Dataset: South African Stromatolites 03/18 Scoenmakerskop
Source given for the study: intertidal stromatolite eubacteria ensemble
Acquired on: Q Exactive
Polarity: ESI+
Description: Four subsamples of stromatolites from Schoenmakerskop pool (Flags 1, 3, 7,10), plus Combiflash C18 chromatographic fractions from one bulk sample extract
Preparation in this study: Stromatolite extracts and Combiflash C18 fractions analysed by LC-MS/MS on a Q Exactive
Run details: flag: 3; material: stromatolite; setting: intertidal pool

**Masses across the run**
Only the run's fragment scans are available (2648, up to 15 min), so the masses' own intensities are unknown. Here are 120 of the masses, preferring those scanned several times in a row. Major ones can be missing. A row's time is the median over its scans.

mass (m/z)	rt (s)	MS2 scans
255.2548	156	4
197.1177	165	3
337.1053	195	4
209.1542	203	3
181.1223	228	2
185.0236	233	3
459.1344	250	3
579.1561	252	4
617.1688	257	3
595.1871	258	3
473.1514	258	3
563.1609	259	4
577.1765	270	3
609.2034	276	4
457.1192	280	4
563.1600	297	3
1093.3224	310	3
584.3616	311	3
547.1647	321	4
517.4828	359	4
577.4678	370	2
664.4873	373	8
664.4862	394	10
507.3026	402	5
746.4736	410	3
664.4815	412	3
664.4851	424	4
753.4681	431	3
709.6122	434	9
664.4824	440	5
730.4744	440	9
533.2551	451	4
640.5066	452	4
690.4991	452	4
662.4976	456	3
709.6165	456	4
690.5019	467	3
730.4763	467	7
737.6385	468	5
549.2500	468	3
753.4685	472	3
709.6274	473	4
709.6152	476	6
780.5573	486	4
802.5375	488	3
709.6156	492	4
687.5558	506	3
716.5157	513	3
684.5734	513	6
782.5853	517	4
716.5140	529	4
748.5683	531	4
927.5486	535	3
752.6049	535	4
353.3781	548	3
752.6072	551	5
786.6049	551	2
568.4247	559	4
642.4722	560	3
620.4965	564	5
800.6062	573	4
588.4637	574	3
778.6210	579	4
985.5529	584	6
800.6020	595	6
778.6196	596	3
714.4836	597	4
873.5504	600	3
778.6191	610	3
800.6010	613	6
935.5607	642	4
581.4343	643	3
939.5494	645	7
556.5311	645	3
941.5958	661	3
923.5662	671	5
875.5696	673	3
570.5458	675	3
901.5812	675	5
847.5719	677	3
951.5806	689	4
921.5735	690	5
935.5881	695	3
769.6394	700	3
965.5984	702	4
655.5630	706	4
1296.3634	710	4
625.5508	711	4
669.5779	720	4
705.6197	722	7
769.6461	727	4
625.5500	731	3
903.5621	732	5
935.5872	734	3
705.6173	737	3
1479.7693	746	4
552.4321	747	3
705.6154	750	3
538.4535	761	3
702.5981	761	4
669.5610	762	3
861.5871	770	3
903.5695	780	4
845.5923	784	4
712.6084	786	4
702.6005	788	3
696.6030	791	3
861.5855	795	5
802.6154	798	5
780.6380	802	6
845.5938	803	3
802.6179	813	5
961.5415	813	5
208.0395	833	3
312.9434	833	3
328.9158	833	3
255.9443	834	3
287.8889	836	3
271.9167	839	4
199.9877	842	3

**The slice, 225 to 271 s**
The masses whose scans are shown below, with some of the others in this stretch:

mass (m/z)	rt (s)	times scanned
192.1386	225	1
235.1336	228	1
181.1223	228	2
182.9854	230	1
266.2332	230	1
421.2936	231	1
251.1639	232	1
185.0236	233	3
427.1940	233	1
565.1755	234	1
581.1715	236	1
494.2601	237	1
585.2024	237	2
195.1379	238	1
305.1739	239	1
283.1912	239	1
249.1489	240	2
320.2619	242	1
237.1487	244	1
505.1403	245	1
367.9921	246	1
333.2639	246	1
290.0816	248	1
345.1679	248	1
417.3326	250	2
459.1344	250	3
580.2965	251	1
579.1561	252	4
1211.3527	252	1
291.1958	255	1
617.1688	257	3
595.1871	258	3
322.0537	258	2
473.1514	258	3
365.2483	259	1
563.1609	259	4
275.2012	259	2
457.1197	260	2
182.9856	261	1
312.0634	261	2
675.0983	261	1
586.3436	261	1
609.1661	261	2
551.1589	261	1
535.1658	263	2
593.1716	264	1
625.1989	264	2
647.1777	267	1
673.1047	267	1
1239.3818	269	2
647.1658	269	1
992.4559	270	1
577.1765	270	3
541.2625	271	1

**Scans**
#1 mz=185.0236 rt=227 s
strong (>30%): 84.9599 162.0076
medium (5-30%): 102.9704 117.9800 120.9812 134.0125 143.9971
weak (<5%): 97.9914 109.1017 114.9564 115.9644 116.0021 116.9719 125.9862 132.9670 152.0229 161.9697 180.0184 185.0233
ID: Reads as calcium adduct ion (CaC5H9N2O3+).

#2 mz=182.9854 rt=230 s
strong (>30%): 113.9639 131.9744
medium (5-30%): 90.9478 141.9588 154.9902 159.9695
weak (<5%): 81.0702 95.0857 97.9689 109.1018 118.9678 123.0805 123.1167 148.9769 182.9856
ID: Likely inorganic or metal-containing ion.

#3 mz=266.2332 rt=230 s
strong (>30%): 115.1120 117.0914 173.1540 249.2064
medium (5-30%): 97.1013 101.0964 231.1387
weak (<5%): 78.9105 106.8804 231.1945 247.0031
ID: [M+NH4]+ of C13H28O4; best candidate, uncertain: Tri(propylene glycol) butyl ether, CCCCOCC(C)OCC(C)OCC(C)O.
Chance of each structure for C13H28O4 [M+NH4]+:
  Tri(propylene glycol) butyl ether, CCCCOCC(C)OCC(C)OCC(C)O, p=0.58
  3-[3-(3-butoxypropoxy)propoxy]propan-1-ol, CCCCOCCCOCCCOCCCO, p=0.08
  other, p=0.34

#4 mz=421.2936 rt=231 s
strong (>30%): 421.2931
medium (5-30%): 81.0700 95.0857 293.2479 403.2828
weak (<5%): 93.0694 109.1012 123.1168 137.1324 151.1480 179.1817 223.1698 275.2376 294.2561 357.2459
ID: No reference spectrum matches. Formula candidates: C25H41O5+, score 0.73; C23H42NaO5+, score 0.17. Losses from the precursor: H2O to 403.2828. Fragments with one fitting formula: 137.1324 C10H17+, 123.1168 C9H15+, 109.1012 C8H13+, 95.0857 C7H11+, 81.0700 C6H9+.

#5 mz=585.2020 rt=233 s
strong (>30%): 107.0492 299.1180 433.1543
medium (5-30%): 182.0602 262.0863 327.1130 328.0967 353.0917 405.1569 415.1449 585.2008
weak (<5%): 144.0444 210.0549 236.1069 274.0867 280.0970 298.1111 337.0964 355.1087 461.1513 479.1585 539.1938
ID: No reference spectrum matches. Formula candidates: C36H29N2O6+, score 0.14.

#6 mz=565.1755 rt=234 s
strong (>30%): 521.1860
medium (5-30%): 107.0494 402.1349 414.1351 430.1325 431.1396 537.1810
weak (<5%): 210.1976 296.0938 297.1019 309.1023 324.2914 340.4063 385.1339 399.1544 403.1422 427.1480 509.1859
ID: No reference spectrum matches. Formula: undetermined. Losses from the precursor: CO to 537.1810, CO2 to 521.1860.

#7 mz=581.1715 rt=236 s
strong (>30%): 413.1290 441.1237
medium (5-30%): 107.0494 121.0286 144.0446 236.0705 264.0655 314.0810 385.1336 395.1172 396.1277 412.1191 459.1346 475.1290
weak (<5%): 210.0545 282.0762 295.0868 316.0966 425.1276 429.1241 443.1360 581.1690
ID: Likely formula C36H24N2O6 ([M+H]+, ion C36H25N2O6+). A better scan would help confirm this.

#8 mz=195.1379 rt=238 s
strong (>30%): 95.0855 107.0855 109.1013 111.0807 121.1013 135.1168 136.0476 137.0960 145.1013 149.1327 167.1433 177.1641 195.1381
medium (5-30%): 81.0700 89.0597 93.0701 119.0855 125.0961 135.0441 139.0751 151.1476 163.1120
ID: Peaks explained: 121.1013 C9H13+, 95.0855 C7H11+. Likely formula C12H18O2 ([M+H]+, ion C12H19O2+).

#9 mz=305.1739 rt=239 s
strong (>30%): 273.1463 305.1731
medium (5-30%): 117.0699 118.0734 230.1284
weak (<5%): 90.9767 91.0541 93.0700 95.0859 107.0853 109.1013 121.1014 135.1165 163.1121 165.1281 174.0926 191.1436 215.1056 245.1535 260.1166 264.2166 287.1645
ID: Ion formula probably C18H25O4+. A better scan would help confirm this.

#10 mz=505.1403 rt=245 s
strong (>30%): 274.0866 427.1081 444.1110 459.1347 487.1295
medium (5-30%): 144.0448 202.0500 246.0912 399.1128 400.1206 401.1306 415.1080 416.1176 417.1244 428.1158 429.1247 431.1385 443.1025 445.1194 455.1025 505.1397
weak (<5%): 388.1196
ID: Fragments: 487.1295 C30H19N2O5+, 459.1347 C29H19N2O4+, 274.0866 C18H12NO2+. Likely formula C30H20N2O6 ([M+H]+, ion C30H21N2O6+).

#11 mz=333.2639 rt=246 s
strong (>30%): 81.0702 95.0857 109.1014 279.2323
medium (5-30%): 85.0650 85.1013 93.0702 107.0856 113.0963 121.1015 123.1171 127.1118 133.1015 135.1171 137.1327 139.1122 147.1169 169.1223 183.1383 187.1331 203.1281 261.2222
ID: Likely formula C18H36O5 ([M+H]+, ion C18H37O5+).
Chance of each structure for C18H36O5 [M+H]+:
  9,11,12-trihydroxyoctadecanoic acid, CCCCCCC(O)C(O)CC(O)CCCCCCCC(=O)O, p=0.09
  10,11,12-trihydroxyoctadecanoic acid, CCCCCCC(O)C(O)C(O)CCCCCCCCC(=O)O, p=0.06
  9,10,12-trihydroxyoctadecanoic acid, CCCCCCC(O)CC(O)C(O)CCCCCCCC(=O)O, p=0.05
  other, p=0.80

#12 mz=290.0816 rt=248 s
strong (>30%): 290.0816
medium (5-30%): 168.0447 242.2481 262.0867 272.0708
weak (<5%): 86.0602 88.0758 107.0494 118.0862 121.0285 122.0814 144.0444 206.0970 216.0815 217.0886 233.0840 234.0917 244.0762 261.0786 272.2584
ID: Likely formula C18H11NO3 ([M+H]+, ion C18H12NO3+).

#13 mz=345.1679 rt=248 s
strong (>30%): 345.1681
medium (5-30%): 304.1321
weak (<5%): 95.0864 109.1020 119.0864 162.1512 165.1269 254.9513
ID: Ion formula probably C18H26NaO5+. Another ion of the same compound would help confirm this.

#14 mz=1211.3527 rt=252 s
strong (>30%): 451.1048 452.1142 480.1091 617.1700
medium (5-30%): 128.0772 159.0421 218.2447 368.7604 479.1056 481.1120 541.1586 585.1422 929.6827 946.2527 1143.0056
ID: Likely formula C37H26N2O6 ([2M+Na]+, ion C74H52N4NaO12+). Another ion of the same compound would help confirm this.

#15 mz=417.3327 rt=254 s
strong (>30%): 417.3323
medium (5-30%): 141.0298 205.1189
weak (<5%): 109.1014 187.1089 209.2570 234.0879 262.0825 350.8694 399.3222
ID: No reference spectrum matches. Formula: undetermined. Losses from the precursor: H2O to 399.3222. Fragments with one fitting formula: 109.1014 C8H13+.

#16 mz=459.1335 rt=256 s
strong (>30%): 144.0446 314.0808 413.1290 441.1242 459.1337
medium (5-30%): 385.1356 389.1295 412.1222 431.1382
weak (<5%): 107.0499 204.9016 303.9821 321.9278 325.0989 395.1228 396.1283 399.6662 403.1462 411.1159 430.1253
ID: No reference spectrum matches. Formula candidates: C29H19N2O4+, score 0.54; C21H23N4O6S+, score 0.24. Top candidate: [M+H]+ of C29H18N2O4. Losses from the precursor: H2O to 441.1242, CO to 431.1382, CH2O2 to 413.1290.

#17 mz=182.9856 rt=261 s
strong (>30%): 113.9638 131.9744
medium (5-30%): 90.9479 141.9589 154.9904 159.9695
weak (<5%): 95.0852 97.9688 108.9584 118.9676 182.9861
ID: Likely inorganic or metal-containing ion.

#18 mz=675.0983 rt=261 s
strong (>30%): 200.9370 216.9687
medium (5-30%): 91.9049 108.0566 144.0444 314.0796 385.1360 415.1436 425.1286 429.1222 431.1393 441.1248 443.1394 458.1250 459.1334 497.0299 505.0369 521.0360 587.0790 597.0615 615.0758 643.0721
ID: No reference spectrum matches. Formula: undetermined. Losses from the precursor: CH4O to 643.0721, C2H4O2 to 615.0758.

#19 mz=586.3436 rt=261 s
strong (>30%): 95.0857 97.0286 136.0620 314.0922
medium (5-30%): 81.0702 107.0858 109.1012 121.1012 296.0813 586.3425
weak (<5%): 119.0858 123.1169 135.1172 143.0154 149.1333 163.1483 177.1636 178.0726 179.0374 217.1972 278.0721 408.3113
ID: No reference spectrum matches. Formula: undetermined. Fragments with one fitting formula: 121.1012 C9H13+, 109.1012 C8H13+, 107.0858 C8H11+, 95.0857 C7H11+, 81.0702 C6H9+.

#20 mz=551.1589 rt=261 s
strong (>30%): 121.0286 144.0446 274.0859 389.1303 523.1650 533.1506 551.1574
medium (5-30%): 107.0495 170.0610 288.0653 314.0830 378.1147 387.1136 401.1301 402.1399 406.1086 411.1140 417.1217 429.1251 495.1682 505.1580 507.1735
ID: Assigned ions: 533.1506 C27H25N4O6S+, 523.1650 C26H27N4O6S+, 144.0446 C9H6NO+, 121.0286 C7H5O2+. Ion formula probably C27H27N4O7S+.

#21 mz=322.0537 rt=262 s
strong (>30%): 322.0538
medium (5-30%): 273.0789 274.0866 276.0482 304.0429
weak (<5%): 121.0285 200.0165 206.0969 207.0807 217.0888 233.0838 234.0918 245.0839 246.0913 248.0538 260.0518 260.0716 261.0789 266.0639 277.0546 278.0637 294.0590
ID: Assigned product ions: 304.0429 C18H10NO2S+, 294.0590 C17H12NO2S+, 278.0637 C17H12NOS+, 276.0482 C17H10NOS+, 274.0866 C18H12NO2+, 234.0918 C16H12NO+. Likely formula C18H11NO3S ([M+H]+, ion C18H12NO3S+).

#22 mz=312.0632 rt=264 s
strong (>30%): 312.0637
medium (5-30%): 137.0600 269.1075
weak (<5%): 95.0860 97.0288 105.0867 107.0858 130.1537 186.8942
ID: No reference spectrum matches. Formula: undetermined. Fragments with one fitting formula: 107.0858 C8H11+, 95.0860 C7H11+.

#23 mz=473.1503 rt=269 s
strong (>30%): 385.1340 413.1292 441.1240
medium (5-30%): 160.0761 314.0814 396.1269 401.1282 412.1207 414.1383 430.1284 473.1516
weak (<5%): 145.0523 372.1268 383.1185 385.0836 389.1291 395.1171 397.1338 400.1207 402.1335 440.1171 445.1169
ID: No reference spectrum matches. Formula: undetermined. Losses from the precursor: CH4O to 441.1240, C2H4O2 to 413.1292.

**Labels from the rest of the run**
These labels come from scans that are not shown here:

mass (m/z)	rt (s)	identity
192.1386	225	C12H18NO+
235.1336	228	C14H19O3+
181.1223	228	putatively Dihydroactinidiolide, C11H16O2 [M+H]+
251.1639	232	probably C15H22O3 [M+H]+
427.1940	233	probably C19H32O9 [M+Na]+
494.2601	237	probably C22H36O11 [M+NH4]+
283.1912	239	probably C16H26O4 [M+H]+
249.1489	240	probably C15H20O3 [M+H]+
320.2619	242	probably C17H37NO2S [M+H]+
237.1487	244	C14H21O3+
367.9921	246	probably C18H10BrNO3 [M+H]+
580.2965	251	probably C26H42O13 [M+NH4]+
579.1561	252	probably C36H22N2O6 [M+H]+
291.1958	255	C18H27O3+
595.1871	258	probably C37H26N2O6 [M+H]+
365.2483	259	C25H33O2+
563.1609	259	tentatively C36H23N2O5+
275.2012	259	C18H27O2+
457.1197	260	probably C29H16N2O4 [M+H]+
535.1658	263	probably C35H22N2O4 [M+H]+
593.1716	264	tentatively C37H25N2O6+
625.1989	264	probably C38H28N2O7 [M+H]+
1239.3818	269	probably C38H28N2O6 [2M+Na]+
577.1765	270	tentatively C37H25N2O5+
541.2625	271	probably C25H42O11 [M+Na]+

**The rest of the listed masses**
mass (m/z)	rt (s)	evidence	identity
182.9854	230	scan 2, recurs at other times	probably an inorganic or metal-containing ion (perhaps background, or a peak's tail)
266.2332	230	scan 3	tentatively Tri(propylene glycol) butyl ether, C13H28O4 [M+NH4]+, usually a lab contaminant
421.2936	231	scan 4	unlabelled
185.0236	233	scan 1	probably a calcium adduct ion
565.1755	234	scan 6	unlabelled
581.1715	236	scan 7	probably C36H24N2O6 [M+H]+
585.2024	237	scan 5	unlabelled
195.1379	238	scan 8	probably C12H18O2 [M+H]+
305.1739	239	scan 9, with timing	tentatively C18H25O4+, though it may just be [M+Na]+ of the molecule that gives 283.1912 (C16H26O4)
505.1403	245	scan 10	probably C30H20N2O6 [M+H]+
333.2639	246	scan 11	probably C18H36O5 [M+H]+
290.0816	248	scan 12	probably C18H11NO3 [M+H]+
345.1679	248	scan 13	tentatively C18H26NaO5+
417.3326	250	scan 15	unlabelled
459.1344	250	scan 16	unlabelled
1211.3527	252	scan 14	probably C37H26N2O6 [2M+Na]+
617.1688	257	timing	probably [M+Na]+ of the molecule that gives 595.1871 (C37H26N2O6)
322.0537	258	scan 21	probably C18H11NO3S [M+H]+
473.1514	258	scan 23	unlabelled
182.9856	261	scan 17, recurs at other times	probably an inorganic or metal-containing ion (perhaps background, or a peak's tail)
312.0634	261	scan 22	unlabelled
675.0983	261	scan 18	unlabelled
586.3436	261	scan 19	unlabelled
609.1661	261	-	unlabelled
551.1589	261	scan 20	tentatively C27H27N4O7S+
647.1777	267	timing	probably [M+Na]+ of the molecule that gives 625.1989 (C38H28N2O7)
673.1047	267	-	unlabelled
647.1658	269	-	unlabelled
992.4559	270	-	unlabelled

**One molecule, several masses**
- At 258 s, 2 masses probably come from one molecule, C37H26N2O6: 595.1871 [M+H]+ and 617.1688 [M+Na]+.
- At 264 s, 2 masses probably come from one molecule, C38H28N2O7: 625.1989 [M+H]+ and 647.1777 [M+Na]+.